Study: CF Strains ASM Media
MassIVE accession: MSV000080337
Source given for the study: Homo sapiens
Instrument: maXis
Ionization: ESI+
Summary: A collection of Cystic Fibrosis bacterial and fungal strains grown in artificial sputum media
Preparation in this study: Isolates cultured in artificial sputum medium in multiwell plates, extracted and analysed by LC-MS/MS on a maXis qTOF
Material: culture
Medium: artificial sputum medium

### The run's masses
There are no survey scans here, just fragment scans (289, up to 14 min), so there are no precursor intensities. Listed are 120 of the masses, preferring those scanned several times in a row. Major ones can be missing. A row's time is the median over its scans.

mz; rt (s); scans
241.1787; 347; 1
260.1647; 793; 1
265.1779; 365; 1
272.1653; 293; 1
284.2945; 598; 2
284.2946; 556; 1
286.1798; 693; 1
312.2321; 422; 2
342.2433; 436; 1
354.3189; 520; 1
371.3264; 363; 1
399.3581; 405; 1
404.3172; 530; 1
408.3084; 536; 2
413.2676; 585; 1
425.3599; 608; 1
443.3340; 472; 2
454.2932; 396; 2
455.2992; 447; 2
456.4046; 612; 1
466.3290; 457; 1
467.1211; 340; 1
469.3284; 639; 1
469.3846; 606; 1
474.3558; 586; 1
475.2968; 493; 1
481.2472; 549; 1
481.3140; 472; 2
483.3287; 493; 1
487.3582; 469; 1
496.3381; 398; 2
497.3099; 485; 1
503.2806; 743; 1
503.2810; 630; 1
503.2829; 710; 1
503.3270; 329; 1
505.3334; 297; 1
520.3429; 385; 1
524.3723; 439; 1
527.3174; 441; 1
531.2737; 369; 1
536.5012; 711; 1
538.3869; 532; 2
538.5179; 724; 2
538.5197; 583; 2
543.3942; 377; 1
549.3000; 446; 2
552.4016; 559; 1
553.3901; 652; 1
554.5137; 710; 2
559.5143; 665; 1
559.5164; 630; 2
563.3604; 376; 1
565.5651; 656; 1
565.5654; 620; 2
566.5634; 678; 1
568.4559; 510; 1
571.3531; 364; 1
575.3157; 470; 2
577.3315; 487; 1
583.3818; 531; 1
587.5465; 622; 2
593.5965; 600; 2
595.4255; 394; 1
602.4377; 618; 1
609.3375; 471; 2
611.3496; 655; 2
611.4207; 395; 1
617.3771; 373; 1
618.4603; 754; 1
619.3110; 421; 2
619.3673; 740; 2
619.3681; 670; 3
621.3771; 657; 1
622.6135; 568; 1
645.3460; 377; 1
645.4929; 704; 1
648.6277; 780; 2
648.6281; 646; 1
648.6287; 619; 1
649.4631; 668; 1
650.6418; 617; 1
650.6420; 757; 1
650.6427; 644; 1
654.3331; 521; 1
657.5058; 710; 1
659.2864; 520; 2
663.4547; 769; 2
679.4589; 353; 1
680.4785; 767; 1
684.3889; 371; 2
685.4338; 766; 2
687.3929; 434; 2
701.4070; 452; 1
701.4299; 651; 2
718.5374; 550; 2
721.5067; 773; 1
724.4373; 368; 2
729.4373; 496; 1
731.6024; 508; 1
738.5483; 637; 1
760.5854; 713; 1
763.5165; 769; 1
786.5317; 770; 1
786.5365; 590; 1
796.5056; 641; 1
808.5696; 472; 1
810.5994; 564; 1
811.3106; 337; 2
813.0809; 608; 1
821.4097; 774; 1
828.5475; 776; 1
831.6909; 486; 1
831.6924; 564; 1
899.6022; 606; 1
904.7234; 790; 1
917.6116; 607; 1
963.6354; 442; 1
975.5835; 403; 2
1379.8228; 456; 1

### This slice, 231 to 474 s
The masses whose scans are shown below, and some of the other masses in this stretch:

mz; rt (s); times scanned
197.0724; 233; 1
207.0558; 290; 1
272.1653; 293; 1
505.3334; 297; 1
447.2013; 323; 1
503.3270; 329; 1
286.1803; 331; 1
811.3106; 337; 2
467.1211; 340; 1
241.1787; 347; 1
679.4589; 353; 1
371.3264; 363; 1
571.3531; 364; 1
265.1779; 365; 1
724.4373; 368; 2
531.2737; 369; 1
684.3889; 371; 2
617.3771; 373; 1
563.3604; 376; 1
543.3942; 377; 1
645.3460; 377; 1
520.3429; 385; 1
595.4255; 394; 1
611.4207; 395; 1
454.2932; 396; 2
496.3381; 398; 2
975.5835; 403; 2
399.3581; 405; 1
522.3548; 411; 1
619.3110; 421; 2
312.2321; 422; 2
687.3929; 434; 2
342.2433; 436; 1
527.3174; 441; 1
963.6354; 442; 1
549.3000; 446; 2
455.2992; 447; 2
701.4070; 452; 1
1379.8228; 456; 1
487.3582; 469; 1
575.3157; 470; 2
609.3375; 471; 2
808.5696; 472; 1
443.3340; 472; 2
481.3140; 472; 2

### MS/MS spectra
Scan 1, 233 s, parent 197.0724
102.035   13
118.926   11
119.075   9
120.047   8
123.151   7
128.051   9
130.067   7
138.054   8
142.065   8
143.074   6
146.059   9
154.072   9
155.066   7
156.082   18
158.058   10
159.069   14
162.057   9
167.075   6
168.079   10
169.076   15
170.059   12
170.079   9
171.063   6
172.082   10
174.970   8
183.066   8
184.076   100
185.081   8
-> Low-mass fragments fit 142.065 C10H8N+, 128.051 C9H6N+, 102.035 C7H4N+.

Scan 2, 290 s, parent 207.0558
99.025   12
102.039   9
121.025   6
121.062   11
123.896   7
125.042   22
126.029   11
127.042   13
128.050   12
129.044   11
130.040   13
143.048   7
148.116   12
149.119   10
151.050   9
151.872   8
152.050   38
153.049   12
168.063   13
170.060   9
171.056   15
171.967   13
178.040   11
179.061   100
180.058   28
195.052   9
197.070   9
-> The ion is C13H7N2O+.

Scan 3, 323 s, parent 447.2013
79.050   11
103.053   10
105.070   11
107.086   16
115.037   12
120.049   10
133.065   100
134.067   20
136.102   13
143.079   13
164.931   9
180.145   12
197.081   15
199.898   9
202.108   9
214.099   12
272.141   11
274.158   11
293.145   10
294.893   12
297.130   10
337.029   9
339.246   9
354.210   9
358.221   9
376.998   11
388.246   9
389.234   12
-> Tentative composition C24H31O8+.
Peak formulas, by exact mass:
103.053: C8H7+
105.070: C8H9+
107.086: C8H11+
133.065: C9H9O+
197.081: C10H13O4+

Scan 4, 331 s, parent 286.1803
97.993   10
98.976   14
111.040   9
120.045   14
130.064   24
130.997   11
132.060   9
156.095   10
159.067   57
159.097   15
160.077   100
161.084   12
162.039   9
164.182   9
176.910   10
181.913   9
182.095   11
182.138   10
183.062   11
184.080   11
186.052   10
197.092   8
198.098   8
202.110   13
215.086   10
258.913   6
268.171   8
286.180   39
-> Ion C18H24NO2+, likely [M+H]+ of C18H23NO2; structure open.
Peak formulas, by exact mass:
120.045: C7H6NO+
130.064: C9H8N+
160.077: C10H10NO+
182.095: C13H12N+
268.171: C18H22NO+ loss of H2O
286.180: C18H24NO2+ precursor

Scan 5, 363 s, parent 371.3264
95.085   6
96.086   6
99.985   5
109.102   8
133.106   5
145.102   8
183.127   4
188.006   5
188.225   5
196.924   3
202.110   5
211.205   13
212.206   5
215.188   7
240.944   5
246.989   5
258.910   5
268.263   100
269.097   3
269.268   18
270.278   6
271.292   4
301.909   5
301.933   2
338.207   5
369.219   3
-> The ion is C21H43N2O3+. A better scan would help confirm this.
Peak formulas, by exact mass:
95.085: C7H11+
109.102: C8H13+
145.102: C11H13+
211.205: C14H27O+
268.263: C17H34NO+
270.278: C17H36NO+

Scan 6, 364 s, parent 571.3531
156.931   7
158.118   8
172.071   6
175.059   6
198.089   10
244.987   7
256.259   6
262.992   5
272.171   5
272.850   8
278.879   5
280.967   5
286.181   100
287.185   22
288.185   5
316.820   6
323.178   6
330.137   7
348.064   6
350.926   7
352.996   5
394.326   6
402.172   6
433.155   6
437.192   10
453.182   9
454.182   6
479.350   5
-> Ion C36H47N2O4+, likely [2M+H]+ of C18H23NO2; structure open. This ion alone may not settle the call.
Peak formulas, by exact mass:
158.118: C8H16NO2+
286.181: C18H24NO2+
402.172: C25H24NO4+

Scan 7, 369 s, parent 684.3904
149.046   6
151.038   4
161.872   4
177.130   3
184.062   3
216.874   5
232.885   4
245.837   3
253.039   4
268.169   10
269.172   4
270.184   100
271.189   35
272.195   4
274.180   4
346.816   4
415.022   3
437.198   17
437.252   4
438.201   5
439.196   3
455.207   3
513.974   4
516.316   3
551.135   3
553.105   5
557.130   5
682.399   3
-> Candidate ion formulas, none certain: C42H54NO7+ 0.19.

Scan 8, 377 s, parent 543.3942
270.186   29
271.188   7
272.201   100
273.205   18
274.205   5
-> Tentative composition C36H51N2O2+.
Peak formulas, by exact mass:
270.186: C18H24NO+
272.201: C18H26NO+

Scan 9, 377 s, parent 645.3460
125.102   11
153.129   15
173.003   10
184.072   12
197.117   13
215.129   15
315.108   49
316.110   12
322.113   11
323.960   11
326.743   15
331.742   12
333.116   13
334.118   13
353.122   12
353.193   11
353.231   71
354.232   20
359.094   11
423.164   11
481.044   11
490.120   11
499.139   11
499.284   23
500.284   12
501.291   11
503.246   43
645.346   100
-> Tentative composition C30H54NaO13+.
Possible structures for C30H54O13 [M+Na]+ (probability):
CCCCCCC(CC(=O)O)OC(=O)CC(CCCCCC)OC1OC(C)C(O)C(O)C1OC1OC(C)C(O)C(O)C1O: 0.14
CCCCCCCC(CC(=O)OC(CCCCC)CC(=O)O)OC1OC(C)C(O)C(O)C1OC1OC(C)C(O)C(O)C1O: 0.10
CCCCCCCC(CC(=O)O)OC(=O)CC(CCCCC)OC1OC(C)C(O)C(O)C1OC1OC(C)C(O)C(O)C1O: 0.05
none of these: 0.71
Peak formulas, by exact mass:
153.129: C10H17O+
197.117: C11H17O3+
215.129: C11H19O4+
315.108: C14H19O8+
359.094: C13H20NaO10+
499.284: C24H44NaO9+
501.291: C22H45O12+
645.346: C30H54NaO13+ precursor

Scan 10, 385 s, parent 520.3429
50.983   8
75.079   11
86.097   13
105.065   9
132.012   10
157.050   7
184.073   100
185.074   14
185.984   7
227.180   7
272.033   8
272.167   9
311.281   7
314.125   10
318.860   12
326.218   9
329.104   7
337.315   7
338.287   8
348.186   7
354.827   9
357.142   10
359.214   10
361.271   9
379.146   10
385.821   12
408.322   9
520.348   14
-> A weak lead: LPC 18:2, C26H50NO7P, [M+H]+. A better scan would help confirm this.
Peak formulas, by exact mass:
86.097: C5H12N+
157.050: C7H9O4+
184.073: C5H15NO4P+
227.180: C17H23+
338.287: C24H36N+
408.322: C21H47NO4P+

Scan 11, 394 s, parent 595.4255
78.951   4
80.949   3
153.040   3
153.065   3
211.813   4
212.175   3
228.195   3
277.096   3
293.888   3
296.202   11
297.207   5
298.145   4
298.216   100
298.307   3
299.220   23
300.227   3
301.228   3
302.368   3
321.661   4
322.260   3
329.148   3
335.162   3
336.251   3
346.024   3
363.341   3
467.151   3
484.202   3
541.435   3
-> Tentative composition C40H55N2O2+. Class: Quinolines and derivatives.
Peak formulas, by exact mass:
296.202: C20H26NO+
298.216: C20H28NO+

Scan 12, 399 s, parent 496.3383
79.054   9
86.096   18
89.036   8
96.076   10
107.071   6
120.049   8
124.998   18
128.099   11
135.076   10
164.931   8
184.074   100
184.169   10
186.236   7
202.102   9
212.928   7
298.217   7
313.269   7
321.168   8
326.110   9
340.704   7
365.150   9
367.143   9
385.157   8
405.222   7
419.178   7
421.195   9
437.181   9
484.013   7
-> Tentative composition C24H51NO7P+.
Peak formulas, by exact mass:
79.054: C6H7+
86.096: C5H12N+
107.071: C4H11O3+
184.074: C5H15NO4P+
184.169: C11H22NO+
298.217: C13H33NO4P+

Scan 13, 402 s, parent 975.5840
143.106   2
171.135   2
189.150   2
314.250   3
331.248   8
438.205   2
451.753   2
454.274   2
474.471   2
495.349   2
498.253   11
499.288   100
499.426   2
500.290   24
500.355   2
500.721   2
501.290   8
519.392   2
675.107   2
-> Ion C48H88NaO18+, likely [2M+Na]+ of C24H44O9; structure open. This ion alone may not settle the call.
Peak formulas, by exact mass:
331.248: C18H35O5+
501.290: C22H45O12+

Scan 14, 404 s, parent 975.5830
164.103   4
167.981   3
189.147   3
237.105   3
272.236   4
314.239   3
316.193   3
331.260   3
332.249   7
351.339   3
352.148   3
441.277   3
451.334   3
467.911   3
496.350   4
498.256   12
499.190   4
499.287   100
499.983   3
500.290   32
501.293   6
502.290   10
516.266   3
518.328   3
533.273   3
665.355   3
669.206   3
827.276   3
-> Tentative composition C48H88NaO18+. This ion alone may not settle the call.

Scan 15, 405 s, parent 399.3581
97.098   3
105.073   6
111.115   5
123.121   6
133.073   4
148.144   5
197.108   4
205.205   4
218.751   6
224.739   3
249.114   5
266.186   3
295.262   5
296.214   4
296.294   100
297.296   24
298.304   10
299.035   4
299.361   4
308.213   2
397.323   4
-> [M+H]+ of C23H46N2O3; probably pendecamaine, CCCCCCCCCCCCCCCC(=O)NCCC[N+](C)(C)CC(=O)[O-] or a near isomer. A better scan would help confirm this.
Peak formulas, by exact mass:
295.262: C19H35O2+
296.294: C19H38NO+

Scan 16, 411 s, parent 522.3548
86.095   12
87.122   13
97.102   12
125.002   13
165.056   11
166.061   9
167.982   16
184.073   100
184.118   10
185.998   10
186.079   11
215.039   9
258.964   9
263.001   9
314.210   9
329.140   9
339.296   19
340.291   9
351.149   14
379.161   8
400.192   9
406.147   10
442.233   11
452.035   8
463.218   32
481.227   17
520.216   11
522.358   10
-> Tentative composition C26H53NO7P+.
Peak formulas, by exact mass:
86.095: C5H12N+
97.102: C7H13+
166.061: C5H13NO3P+
184.073: C5H15NO4P+
314.210: C13H33NO5P+
522.358: C26H53NO7P+ precursor

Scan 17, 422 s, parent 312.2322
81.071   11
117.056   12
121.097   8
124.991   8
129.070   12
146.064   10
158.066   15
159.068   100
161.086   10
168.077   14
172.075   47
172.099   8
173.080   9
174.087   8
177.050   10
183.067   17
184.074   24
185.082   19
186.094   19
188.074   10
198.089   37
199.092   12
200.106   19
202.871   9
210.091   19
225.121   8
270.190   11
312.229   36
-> Ion C21H30NO+, likely [M+H]+ of C21H29NO; structure open.

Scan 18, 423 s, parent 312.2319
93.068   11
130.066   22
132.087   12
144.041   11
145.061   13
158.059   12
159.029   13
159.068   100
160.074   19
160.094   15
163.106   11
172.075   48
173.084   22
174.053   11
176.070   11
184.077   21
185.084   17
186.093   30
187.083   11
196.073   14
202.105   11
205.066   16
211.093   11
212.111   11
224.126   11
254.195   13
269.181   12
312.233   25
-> Ion C21H30NO+, likely [M+H]+ of C21H29NO; structure open.

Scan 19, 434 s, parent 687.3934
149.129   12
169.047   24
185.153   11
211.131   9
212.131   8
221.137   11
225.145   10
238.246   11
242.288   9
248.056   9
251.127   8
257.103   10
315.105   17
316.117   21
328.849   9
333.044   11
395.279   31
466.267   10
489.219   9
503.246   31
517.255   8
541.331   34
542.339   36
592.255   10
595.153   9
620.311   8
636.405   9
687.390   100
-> Tentative composition C33H60NaO13+.
Possible structures for C33H60O13 [M+Na]+ (probability):
CCCCCCCC(CC(=O)O)OC(=O)CC(CCCCCCC)OC1OC(C)C(O)C(OC2OC(C)C(O)C(O)C2CO)C1O: 0.05
CCCCCCCC(CC(=O)OC)OC(=O)CC(CCCCCCC)OC1OC(C)C(O)C(O)C1OC1OC(C)C(O)C(O)C1O (in silico): 0.05
none of these: 0.90
Peak formulas, by exact mass:
169.047: C6H10NaO4+
185.153: C11H21O2+
221.137: C10H21O5+
225.145: C11H22NaO3+
257.103: C12H17O6+
315.105: C12H20NaO8+
541.331: C27H50NaO9+
687.390: C33H60NaO13+ precursor

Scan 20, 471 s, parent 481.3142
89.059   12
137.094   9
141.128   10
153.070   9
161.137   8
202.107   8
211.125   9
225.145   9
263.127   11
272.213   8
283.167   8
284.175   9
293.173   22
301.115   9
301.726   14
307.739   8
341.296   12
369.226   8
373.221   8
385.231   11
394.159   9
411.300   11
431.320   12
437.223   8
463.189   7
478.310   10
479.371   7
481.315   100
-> Low-mass fragments fit 141.128 C9H17O+, 89.059 C4H9O2+. Commonly read as 89.059 (polyethylene glycol unit), though other structures fit.

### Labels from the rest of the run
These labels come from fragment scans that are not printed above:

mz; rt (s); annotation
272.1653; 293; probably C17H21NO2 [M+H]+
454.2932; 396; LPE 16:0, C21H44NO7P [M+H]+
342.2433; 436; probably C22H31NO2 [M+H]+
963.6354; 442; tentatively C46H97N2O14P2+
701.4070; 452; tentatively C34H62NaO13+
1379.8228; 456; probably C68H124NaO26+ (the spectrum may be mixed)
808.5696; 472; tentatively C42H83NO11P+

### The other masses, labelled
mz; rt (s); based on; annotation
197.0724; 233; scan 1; no label
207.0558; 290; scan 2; probably C13H7N2O+
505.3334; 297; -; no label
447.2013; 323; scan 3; tentatively C24H31O8+
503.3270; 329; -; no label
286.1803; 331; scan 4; probably C18H23NO2 [M+H]+
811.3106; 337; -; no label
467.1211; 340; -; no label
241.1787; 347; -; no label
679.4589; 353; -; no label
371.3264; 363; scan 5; probably C21H43N2O3+
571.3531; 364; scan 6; probably C18H23NO2 [2M+H]+
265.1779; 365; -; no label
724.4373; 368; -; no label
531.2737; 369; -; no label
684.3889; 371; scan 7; no label
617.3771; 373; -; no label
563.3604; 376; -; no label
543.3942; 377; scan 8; tentatively C36H51N2O2+
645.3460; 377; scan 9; tentatively C30H54NaO13+
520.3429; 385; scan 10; tentatively LPC 18:2, C26H50NO7P [M+H]+
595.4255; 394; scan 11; tentatively C40H55N2O2+
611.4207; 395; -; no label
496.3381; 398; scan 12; tentatively C24H51NO7P+
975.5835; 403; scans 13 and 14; probably C24H44O9 [2M+Na]+
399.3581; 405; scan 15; likely pendecamaine or an isomer, C23H46N2O3 [M+H]+, usually a lab contaminant
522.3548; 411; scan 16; tentatively C26H53NO7P+
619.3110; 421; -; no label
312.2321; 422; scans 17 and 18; probably C21H29NO [M+H]+
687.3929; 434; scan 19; tentatively C33H60NaO13+
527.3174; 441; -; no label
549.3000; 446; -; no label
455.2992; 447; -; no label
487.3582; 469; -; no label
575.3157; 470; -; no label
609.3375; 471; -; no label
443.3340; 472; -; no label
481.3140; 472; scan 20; no label